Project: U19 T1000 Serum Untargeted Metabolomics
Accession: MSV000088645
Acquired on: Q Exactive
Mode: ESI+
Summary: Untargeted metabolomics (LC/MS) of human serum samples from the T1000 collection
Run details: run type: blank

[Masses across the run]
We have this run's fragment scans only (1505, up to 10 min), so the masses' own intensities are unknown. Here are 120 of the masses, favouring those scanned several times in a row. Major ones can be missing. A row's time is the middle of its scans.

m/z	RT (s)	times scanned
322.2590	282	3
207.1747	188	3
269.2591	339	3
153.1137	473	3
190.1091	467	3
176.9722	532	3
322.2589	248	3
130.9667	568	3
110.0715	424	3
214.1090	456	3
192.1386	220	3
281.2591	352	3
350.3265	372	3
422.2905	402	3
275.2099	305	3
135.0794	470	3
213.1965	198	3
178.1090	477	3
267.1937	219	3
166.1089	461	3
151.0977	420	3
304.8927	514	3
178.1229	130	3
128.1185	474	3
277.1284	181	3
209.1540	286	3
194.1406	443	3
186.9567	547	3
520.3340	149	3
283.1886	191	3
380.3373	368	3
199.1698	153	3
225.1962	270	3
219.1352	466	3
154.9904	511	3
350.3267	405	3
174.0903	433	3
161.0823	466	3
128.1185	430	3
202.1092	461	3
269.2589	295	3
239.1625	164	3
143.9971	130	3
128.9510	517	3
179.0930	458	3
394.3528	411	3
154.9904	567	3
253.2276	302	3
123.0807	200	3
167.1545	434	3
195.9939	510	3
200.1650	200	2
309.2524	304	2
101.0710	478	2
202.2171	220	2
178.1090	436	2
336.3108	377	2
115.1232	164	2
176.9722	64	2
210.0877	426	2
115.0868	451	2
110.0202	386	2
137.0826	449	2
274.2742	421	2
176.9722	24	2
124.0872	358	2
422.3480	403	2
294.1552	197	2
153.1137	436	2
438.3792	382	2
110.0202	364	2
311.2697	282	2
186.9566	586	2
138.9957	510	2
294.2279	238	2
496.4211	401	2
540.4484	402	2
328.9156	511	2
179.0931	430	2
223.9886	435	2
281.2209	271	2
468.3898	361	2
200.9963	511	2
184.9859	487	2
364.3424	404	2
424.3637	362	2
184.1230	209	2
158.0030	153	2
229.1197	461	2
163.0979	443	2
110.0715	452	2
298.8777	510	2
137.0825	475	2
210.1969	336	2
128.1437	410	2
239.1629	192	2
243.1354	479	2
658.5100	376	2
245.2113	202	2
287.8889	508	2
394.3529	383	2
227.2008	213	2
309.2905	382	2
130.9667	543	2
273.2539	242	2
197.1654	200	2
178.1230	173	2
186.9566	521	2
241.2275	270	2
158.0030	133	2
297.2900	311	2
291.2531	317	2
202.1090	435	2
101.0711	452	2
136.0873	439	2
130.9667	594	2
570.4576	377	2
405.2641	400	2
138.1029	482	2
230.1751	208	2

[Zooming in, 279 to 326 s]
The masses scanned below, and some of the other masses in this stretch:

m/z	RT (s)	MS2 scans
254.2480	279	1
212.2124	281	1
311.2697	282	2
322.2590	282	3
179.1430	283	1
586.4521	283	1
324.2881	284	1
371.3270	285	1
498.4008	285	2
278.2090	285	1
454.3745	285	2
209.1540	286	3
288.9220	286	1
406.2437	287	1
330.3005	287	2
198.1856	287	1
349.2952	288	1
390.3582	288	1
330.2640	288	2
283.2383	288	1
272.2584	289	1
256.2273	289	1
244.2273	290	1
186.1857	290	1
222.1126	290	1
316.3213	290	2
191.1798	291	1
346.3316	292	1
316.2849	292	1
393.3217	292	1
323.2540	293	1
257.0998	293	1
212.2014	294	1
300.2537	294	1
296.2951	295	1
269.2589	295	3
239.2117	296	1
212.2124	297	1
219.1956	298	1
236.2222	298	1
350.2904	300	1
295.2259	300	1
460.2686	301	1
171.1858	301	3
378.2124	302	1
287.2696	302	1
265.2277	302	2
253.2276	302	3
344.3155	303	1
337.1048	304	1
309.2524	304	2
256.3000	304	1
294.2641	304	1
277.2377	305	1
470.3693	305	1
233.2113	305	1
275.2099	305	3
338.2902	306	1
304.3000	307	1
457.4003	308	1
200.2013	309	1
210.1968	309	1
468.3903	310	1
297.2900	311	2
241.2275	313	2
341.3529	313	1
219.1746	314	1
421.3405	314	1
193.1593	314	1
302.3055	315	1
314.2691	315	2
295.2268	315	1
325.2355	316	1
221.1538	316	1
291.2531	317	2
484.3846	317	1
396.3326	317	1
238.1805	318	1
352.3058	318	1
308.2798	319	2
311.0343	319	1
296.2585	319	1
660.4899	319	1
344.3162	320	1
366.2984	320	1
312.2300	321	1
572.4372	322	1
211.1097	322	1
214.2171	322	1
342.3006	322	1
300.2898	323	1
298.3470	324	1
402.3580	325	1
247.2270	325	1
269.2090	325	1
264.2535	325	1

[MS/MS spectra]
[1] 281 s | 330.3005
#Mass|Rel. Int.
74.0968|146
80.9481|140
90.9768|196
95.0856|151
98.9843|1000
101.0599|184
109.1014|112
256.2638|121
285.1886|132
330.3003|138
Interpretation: Ion formula C19H40NO3+; adduct and structure open. This scan alone may not settle the call. Some main peaks are unassigned, so the spectrum may be mixed.

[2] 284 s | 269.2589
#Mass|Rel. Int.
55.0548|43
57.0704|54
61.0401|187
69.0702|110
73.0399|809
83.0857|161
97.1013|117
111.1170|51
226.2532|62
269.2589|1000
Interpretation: C16H33N2O+; most likely C16H32N2O as [M+H]+. No structure assigned.

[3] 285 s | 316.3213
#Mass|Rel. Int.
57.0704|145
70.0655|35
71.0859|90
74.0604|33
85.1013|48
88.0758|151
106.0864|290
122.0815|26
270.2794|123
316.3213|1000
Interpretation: Ion formula C19H42NO2+; adduct and structure open.

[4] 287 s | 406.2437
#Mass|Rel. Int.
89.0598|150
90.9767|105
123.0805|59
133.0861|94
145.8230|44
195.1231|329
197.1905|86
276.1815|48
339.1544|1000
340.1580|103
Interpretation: Tentative composition C19H36NO8+. This scan alone may not settle the call. Some main peaks are unassigned, so the spectrum may be mixed.

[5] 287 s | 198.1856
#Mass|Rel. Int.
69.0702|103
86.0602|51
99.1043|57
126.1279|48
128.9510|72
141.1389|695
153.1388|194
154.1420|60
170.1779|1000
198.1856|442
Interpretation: Tentative composition C12H24NO+. The call may need more than this one scan. Some main peaks are unassigned, so the spectrum may be mixed.

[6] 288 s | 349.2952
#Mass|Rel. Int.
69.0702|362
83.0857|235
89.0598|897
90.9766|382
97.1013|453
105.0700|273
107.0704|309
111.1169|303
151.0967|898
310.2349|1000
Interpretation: C19H41O5+; most likely C19H40O5 as [M+H]+. No structure assigned.

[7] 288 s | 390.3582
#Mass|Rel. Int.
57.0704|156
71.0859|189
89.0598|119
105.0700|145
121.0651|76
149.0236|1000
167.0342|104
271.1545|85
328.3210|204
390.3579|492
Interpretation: Ion formula C22H48NO4+; adduct and structure open.

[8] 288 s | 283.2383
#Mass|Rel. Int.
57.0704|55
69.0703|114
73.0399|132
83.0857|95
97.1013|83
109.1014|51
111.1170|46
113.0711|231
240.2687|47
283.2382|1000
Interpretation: Level 4: C16H31N2O2+.

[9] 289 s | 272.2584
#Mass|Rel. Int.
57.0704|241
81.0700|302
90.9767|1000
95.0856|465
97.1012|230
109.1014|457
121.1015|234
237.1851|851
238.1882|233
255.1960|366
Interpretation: C16H34NO2+; most likely C16H30O2 as [M+NH4]+. No structure assigned. This scan alone may not settle the call.

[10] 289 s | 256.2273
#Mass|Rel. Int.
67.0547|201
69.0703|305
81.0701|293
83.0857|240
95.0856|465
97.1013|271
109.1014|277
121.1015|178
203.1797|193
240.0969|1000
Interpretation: C15H30NO2+; most likely C15H26O2 as [M+NH4]+. No structure assigned.

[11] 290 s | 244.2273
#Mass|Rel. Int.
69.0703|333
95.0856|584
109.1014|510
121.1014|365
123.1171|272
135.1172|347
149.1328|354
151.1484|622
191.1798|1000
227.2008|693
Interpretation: Ion formula C14H30NO2+; adduct and structure open.

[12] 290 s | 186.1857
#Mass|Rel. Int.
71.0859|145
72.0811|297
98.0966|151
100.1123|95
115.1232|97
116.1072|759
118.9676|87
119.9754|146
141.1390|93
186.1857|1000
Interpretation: C11H24NO+; most likely C11H23NO as [M+H]+. No structure assigned.
Chance of each structure for C11H23NO [M+H]+: 0.07 CCC(C)CNC(=O)C(C)C(C)C (in silico) | 0.04 2,3-dimethyl-N-(3-methylbutyl)butanamide, CC(C)CCNC(=O)C(C)C(C)C | 0.89 something else

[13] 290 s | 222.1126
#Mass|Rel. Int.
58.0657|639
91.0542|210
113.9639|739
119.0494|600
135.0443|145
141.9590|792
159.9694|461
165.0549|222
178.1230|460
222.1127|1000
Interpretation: Tentative composition C12H16NO3+.

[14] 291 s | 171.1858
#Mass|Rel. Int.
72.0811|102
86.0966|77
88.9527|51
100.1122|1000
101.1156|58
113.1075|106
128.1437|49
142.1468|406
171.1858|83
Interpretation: C10H23N2+; most likely C10H22N2 as [M+H]+. No structure assigned.
Chance of each structure for C10H22N2 [M+H]+: 0.17 N,N,N',N'-tetraethylethene-1,2-diamine, CCN(C=CN(CC)CC)CC | 0.83 something else

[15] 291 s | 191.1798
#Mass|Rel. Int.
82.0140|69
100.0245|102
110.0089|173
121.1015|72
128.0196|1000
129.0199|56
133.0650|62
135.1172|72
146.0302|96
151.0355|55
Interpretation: Ion formula C14H23+; adduct and structure open. This scan alone may not settle the call. Some main peaks are unassigned, so the spectrum may be mixed.

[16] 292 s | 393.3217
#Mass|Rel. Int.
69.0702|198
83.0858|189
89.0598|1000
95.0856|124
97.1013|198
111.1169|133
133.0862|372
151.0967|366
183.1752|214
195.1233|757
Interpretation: C21H45O6+; most likely C21H44O6 as [M+H]+. No structure assigned.

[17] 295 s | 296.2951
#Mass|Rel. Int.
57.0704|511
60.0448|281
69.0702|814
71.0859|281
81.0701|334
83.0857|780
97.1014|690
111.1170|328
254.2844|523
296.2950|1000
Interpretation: Ion formula C19H38NO+; adduct and structure open.

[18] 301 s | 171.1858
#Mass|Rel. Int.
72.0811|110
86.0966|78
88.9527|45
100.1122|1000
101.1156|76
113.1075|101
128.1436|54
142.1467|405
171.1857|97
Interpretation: C10H23N2+; most likely C10H22N2 as [M+H]+. No structure assigned.
Chance of each structure for C10H22N2 [M+H]+: 0.17 N,N,N',N'-tetraethylethene-1,2-diamine, CCN(C=CN(CC)CC)CC | 0.83 something else

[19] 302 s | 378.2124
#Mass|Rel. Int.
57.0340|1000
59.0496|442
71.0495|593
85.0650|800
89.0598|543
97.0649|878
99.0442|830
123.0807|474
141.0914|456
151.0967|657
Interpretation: Ion formula C17H32NO8+; adduct and structure open.
Chance of each structure for C17H28O8 [M+NH4]+: 0.23 C(OCC(COCC1CO1)(COCC1CO1)COCC1CO1)C1CO1 | 0.77 something else

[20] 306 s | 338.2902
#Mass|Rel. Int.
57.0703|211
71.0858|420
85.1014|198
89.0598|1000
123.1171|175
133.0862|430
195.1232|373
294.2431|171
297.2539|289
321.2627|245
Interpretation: C17H40NO5+; most likely C17H36O5 as [M+NH4]+. No structure assigned. Likely class: Organooxygen compounds.
Chance of each structure for C17H36O5 [M+NH4]+: 0.10 2-[2-[2-(2-nonoxyethoxy)ethoxy]ethoxy]ethanol, CCCCCCCCCOCCOCCOCCOCCO | 0.05 2-[2-[2-[2-(6-methyloctoxy)ethoxy]ethoxy]ethoxy]ethanol, CCC(C)CCCCCOCCOCCOCCOCCO | 0.03 2-[2-[2-[2-(7-methyloctoxy)ethoxy]ethoxy]ethoxy]ethanol, CC(C)CCCCCCOCCOCCOCCOCCO | 0.82 something else

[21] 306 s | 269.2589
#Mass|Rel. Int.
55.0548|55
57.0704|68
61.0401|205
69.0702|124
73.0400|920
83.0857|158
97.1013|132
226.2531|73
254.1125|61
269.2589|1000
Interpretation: C16H33N2O+; most likely C16H32N2O as [M+H]+. No structure assigned.

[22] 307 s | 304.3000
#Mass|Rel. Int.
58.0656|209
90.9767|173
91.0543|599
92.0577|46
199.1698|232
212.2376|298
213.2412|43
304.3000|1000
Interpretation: Benzododecinium, CCCCCCCCCCCC[N+](C)(C)Cc1ccccc1 or a close isomer (C21H38N, [M]+). Likely class: Benzene and substituted derivatives.

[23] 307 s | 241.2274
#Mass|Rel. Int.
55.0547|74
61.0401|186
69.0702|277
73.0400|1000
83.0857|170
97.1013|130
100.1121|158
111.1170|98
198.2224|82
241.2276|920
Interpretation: C14H29N2O+; most likely C14H28N2O as [M+H]+. No structure assigned.
Chance of each structure for C14H28N2O [M+H]+: 0.08 4-undecylimidazolidin-2-one, CCCCCCCCCCCC1CNC(=O)N1 | 0.07 5,5-dipentyl-1,3-diazinan-2-one, CCCCCC1(CCCCC)CNC(=O)NC1 | 0.04 4,5,6-tri(propan-2-yl)-1,3-diazepan-2-one, CC(C)C1CNC(=O)NC(C(C)C)C1C(C)C | 0.03 CCCCCC1(CCCCC)CCNC(=O)N1 (in silico) | 0.78 something else

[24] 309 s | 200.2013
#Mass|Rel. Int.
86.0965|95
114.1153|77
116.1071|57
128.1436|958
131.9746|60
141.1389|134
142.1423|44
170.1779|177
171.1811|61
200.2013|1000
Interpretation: C12H26NO+; most likely C12H25NO as [M+H]+. No structure assigned.

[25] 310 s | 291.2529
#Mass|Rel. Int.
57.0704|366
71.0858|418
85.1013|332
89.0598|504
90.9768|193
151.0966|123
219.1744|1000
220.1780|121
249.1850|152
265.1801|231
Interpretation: C16H35O4+; most likely C16H34O4 as [M+H]+. No structure assigned.
Chance of each structure for C16H34O4 [M+H]+: 0.29 2-[2-(2-decoxyethoxy)ethoxy]ethanol, CCCCCCCCCCOCCOCCOCCO | 0.71 something else

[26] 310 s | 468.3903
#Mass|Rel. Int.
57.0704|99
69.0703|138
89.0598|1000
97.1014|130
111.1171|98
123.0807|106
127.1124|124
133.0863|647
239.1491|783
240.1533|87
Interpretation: C24H54NO7+; most likely C24H50O7 as [M+NH4]+. No structure assigned.
Chance of each structure for C24H50O7 [M+NH4]+: 0.08 OCCCCCCCCCCCCCCOCCOCCOCCOCCOCCO (in silico) | 0.06 CCCCCCCCCCCCC(O)COCCOCCOCCOCCOCCO | 0.04 Hexaethylene glycol monododecyl ether, CCCCCCCCCCCCOCCOCCOCCOCCOCCOCCO | 0.82 something else

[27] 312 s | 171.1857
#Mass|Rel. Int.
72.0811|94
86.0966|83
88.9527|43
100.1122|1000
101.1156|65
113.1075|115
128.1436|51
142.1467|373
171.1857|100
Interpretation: C10H23N2+; most likely C10H22N2 as [M+H]+. No structure assigned.
Chance of each structure for C10H22N2 [M+H]+: 0.17 N,N,N',N'-tetraethylethene-1,2-diamine, CCN(C=CN(CC)CC)CC | 0.83 something else

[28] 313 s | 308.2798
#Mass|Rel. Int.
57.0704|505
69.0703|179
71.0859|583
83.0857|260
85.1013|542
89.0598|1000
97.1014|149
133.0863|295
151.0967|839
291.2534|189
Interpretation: Elutes with scan 25, and the two masses fit one molecule, C16H34O4, as [M+H]+ there and [M+NH4]+ here. That would make the ion C16H38NO4+.
Chance of each structure for C16H34O4 [M+NH4]+: 0.49 2-[2-(2-decoxyethoxy)ethoxy]ethanol, CCCCCCCCCCOCCOCCOCCO | 0.14 2-[2-[2-(8-methylnonoxy)ethoxy]ethoxy]ethanol, CC(C)CCCCCCCOCCOCCOCCO | 0.06 2-[2-[2-(3-methylnonoxy)ethoxy]ethoxy]ethanol, CCCCCCC(C)CCOCCOCCOCCO | 0.04 2-[2-[2-(7-methylnonoxy)ethoxy]ethoxy]ethanol, CCC(C)CCCCCCOCCOCCOCCO | 0.27 something else

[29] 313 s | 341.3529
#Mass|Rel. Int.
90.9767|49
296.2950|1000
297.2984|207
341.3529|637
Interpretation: Tentatively N-[3-(dimethylamino)propyl]hexadecanamide, CCCCCCCCCCCCCCCC(=O)NCCCN(C)C or a related isomer (C21H44N2O, [M+H]+). Likely class: Fatty Acyls.

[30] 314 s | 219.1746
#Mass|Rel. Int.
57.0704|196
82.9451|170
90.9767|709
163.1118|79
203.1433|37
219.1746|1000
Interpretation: Tentative composition C15H23O+.

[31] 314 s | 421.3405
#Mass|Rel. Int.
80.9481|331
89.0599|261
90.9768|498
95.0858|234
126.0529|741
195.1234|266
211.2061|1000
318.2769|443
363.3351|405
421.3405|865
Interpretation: C23H46N2NaO3+; most likely C23H46N2O3 as [M+Na]+. No structure assigned. This scan alone may not settle the call.
Chance of each structure for C23H46N2O3 [M+Na]+: 0.38 pendecamaine, CCCCCCCCCCCCCCCC(=O)NCCC[N+](C)(C)CC(=O)[O-] | 0.05 CCCCCCCCC(CCCCCC)C([O-])=NCCC[N+](C)(C)CC(=O)O | 0.57 something else

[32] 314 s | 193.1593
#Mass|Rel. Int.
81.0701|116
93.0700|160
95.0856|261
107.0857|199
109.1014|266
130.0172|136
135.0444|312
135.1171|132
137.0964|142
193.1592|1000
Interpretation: Tentative composition C13H21O+.

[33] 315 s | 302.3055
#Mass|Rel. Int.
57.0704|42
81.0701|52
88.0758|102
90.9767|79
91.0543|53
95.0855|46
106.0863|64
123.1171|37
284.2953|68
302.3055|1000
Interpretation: Ion formula C18H40NO2+; adduct and structure open.

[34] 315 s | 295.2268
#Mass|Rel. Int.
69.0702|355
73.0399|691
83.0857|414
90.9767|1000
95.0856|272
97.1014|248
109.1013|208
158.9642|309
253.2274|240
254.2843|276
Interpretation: Ion formula C18H31O3+; adduct and structure open. Some main peaks are unassigned, so the spectrum may be mixed.

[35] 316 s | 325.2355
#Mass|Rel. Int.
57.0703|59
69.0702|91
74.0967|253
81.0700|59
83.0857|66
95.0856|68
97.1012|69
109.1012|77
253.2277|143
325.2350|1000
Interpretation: Low-mass fragments fit 109.1012 C8H13+, 97.1012 C7H13+, 95.0856 C7H11+, 74.0967 C4H12N+, 69.0702 C5H9+.

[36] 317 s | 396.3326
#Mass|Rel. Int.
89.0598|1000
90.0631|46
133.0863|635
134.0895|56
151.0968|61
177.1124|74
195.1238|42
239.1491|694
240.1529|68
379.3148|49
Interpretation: C20H46NO6+; most likely C20H42O6 as [M+NH4]+. No structure assigned.
Chance of each structure for C20H42O6 [M+NH4]+: 0.52 2-[2-[2-[2-(2-decoxyethoxy)ethoxy]ethoxy]ethoxy]ethanol, CCCCCCCCCCOCCOCCOCCOCCOCCO | 0.06 CCCCC(C)CCCCOCCOCCOCCOCCOCCO | 0.05 CCCCCCC(C)CCOCCOCCOCCOCCOCCO | 0.04 CC(C)CCCCCCCOCCOCCOCCOCCOCCO | 0.04 CCCCCC(C)CCCOCCOCCOCCOCCOCCO | 0.29 something else

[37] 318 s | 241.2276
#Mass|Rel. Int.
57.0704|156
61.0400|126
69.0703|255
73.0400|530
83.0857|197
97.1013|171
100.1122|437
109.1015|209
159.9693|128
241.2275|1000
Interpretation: Tentative composition C14H29N2O+.

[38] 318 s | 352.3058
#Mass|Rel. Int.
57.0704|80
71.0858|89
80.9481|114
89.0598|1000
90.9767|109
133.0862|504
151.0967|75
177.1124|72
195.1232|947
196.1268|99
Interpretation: Tentatively 2-[2-[2-(2-decoxyethoxy)ethoxy]ethoxy]ethanol, CCCCCCCCCCOCCOCCOCCOCCO or a related isomer (C18H38O5, [M+NH4]+).

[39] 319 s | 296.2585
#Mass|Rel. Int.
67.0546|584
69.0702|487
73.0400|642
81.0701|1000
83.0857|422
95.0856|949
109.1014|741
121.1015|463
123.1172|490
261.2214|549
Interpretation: Ion formula C18H34NO2+; adduct and structure open.

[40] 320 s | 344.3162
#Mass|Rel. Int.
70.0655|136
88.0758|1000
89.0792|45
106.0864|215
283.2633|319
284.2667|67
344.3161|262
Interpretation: Tentatively N,N-bis(2-hydroxyethyl)hexadecanamide, CCCCCCCCCCCCCCCC(=O)N(CCO)CCO or a related isomer (C20H41NO3, [M+H]+).

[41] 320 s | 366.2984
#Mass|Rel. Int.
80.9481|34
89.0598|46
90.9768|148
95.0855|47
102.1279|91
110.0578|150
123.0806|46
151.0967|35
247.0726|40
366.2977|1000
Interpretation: Appears at about the same time as scan 40, and together they fit one molecule, C20H41NO3, as [M+H]+ there and [M+Na]+ here. Tentatively N,N-bis(2-hydroxyethyl)hexadecanamide, CCCCCCCCCCCCCCCC(=O)N(CCO)CCO or a related isomer (C20H41NO3, [M+Na]+). This ion alone may not settle the call.

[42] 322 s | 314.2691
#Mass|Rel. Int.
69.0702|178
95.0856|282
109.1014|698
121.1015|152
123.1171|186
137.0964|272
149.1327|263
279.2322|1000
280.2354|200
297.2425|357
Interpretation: Ion formula C18H36NO3+; adduct and structure open.

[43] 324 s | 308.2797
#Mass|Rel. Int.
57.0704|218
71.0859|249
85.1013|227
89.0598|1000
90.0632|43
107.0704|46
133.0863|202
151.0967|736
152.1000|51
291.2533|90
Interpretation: This mass peaks at the same time as that of scan 25, and the two masses fit one molecule, C16H34O4, as [M+H]+ there and [M+NH4]+ here. So this ion is probably C16H38NO4+.
Chance of each structure for C16H34O4 [M+NH4]+: 0.49 2-[2-(2-decoxyethoxy)ethoxy]ethanol, CCCCCCCCCCOCCOCCOCCO | 0.14 2-[2-[2-(8-methylnonoxy)ethoxy]ethoxy]ethanol, CC(C)CCCCCCCOCCOCCOCCO | 0.06 2-[2-[2-(3-methylnonoxy)ethoxy]ethoxy]ethanol, CCCCCCC(C)CCOCCOCCOCCO | 0.04 2-[2-[2-(7-methylnonoxy)ethoxy]ethoxy]ethanol, CCC(C)CCCCCCOCCOCCOCCO | 0.27 something else

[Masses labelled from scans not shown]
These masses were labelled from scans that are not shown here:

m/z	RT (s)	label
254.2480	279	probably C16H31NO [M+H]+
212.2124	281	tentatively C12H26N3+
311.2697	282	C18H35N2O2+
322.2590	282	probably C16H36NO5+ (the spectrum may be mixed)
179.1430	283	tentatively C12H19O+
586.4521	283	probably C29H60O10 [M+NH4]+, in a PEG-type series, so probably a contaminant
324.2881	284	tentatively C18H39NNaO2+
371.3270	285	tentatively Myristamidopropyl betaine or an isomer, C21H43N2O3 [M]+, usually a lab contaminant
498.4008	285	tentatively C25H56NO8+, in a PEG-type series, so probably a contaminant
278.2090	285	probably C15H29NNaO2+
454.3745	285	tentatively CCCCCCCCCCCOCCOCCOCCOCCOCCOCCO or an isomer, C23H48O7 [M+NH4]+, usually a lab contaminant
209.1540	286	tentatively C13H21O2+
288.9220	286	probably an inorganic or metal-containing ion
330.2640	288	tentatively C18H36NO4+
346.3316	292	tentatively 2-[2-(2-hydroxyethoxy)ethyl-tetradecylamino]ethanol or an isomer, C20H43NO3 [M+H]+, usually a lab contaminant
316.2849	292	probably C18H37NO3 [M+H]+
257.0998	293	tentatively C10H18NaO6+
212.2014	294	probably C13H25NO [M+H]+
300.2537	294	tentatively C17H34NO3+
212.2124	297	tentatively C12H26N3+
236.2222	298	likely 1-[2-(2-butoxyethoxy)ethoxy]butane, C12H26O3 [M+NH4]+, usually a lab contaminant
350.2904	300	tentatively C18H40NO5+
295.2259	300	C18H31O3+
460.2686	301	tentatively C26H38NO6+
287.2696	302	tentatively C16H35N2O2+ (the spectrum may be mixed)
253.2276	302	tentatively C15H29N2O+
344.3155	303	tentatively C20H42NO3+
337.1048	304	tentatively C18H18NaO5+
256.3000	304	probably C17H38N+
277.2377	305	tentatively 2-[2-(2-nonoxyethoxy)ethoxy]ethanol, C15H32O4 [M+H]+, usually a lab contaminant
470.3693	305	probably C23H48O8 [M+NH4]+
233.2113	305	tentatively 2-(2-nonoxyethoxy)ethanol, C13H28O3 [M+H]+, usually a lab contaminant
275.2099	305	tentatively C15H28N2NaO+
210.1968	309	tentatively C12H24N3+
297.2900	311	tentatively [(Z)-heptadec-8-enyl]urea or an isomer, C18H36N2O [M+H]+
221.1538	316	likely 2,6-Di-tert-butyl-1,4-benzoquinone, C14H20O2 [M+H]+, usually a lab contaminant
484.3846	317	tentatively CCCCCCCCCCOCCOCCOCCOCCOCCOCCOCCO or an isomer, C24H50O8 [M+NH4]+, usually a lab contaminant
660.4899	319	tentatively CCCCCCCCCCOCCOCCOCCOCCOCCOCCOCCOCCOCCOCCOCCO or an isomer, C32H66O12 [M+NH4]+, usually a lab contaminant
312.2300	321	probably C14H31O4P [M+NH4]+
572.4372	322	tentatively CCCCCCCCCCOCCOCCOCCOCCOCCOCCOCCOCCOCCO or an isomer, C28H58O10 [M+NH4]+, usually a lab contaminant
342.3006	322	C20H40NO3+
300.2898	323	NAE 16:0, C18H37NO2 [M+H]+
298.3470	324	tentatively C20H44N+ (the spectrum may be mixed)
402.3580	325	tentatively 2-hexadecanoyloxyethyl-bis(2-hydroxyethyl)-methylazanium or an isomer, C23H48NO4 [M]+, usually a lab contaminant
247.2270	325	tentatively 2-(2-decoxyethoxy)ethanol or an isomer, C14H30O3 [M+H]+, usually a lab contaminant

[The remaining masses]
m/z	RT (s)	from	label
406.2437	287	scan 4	tentatively C19H36NO8+ (the spectrum may be mixed)
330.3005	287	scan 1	probably C19H40NO3+ (the spectrum may be mixed)
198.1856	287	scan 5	tentatively C12H24NO+ (the spectrum may be mixed)
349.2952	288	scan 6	probably C19H40O5 [M+H]+
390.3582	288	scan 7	probably C22H48NO4+
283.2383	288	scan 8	C16H31N2O2+
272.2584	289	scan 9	probably C16H30O2 [M+NH4]+
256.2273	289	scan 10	probably C15H26O2 [M+NH4]+
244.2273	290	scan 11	C14H30NO2+
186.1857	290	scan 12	probably C11H23NO [M+H]+
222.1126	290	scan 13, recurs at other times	tentatively C12H16NO3+ (perhaps background, or a peak's tail)
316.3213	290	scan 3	C19H42NO2+
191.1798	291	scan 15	probably C14H23+ (the spectrum may be mixed)
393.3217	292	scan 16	probably C21H44O6 [M+H]+
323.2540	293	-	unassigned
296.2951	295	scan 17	C19H38NO+
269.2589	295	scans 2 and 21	probably C16H32N2O [M+H]+
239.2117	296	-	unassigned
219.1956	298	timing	probably [M+H]+ of the molecule that gives 236.2222 (likely 1-[2-(2-butoxyethoxy)ethoxy]butane), usually a lab contaminant
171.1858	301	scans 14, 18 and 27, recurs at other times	probably C10H22N2 [M+H]+ (perhaps background, or a peak's tail)
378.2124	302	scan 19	C17H32NO8+
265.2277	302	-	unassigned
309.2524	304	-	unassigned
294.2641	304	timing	probably [M+NH4]+ of the molecule that gives 277.2377 (tentatively 2-[2-(2-nonoxyethoxy)ethoxy]ethanol), usually a lab contaminant
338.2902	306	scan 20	probably C17H36O5 [M+NH4]+
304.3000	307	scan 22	Benzododecinium or an isomer, C21H38N [M]+, usually a lab contaminant
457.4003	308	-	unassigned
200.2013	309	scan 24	probably C12H25NO [M+H]+
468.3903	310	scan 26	probably C24H50O7 [M+NH4]+
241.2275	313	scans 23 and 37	probably C14H28N2O [M+H]+
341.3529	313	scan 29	tentatively N-[3-(dimethylamino)propyl]hexadecanamide or an isomer, C21H44N2O [M+H]+, usually a lab contaminant
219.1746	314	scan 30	tentatively C15H23O+
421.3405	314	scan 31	probably C23H46N2O3 [M+Na]+
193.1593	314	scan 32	tentatively C13H21O+
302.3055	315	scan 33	C18H40NO2+
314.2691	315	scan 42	C18H36NO3+
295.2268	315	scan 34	probably C18H31O3+ (the spectrum may be mixed)
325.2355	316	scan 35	unassigned
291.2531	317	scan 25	probably C16H34O4 [M+H]+
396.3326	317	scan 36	probably C20H42O6 [M+NH4]+
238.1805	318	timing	probably [M+NH4]+ of the molecule that gives 221.1538 (likely 2,6-Di-tert-butyl-1,4-benzoquinone), usually a lab contaminant
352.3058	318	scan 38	tentatively 2-[2-[2-(2-decoxyethoxy)ethoxy]ethoxy]ethanol or an isomer, C18H38O5 [M+NH4]+, usually a lab contaminant
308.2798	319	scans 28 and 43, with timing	probably [M+NH4]+ of the molecule that gives 291.2531 (C16H34O4)
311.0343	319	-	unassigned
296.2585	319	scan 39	C18H34NO2+
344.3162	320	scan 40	tentatively N,N-bis(2-hydroxyethyl)hexadecanamide or an isomer, C20H41NO3 [M+H]+, usually a lab contaminant
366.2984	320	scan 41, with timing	probably [M+Na]+ of the molecule that gives 344.3162 (tentatively N,N-bis(2-hydroxyethyl)hexadecanamide or an isomer), usually a lab contaminant
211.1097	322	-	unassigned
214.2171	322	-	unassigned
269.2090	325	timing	probably [M+Na]+ of the molecule that gives 247.2270 (tentatively 2-(2-decoxyethoxy)ethanol or an isomer), usually a lab contaminant
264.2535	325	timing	probably [M+NH4]+ of the molecule that gives 247.2270 (tentatively 2-(2-decoxyethoxy)ethanol or an isomer), usually a lab contaminant

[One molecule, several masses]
- At 298 s, 2 masses probably come from one molecule, likely 1-[2-(2-butoxyethoxy)ethoxy]butane (C12H26O3), usually a lab contaminant: 236.2222 [M+NH4]+ and 219.1956 [M+H]+.
- At 305 s, 2 masses probably come from one molecule, tentatively 2-[2-(2-nonoxyethoxy)ethoxy]ethanol (C15H32O4), usually a lab contaminant: 277.2377 [M+H]+ and 294.2641 [M+NH4]+.
- At 316 s, 2 masses probably come from one molecule, likely 2,6-Di-tert-butyl-1,4-benzoquinone (C14H20O2), usually a lab contaminant: 221.1538 [M+H]+ and 238.1805 [M+NH4]+.
- At 317 s, 2 masses probably come from one molecule, C16H34O4: 291.2531 [M+H]+ and 308.2798 [M+NH4]+.
- At 320 s, 2 masses probably come from one molecule, tentatively N,N-bis(2-hydroxyethyl)hexadecanamide or an isomer (C20H41NO3), usually a lab contaminant: 344.3162 [M+H]+ and 366.2984 [M+Na]+.
- At 325 s, 3 masses probably come from one molecule, tentatively 2-(2-decoxyethoxy)ethanol or an isomer (C14H30O3), usually a lab contaminant: 247.2270 [M+H]+, 269.2090 [M+Na]+ and 264.2535 [M+NH4]+.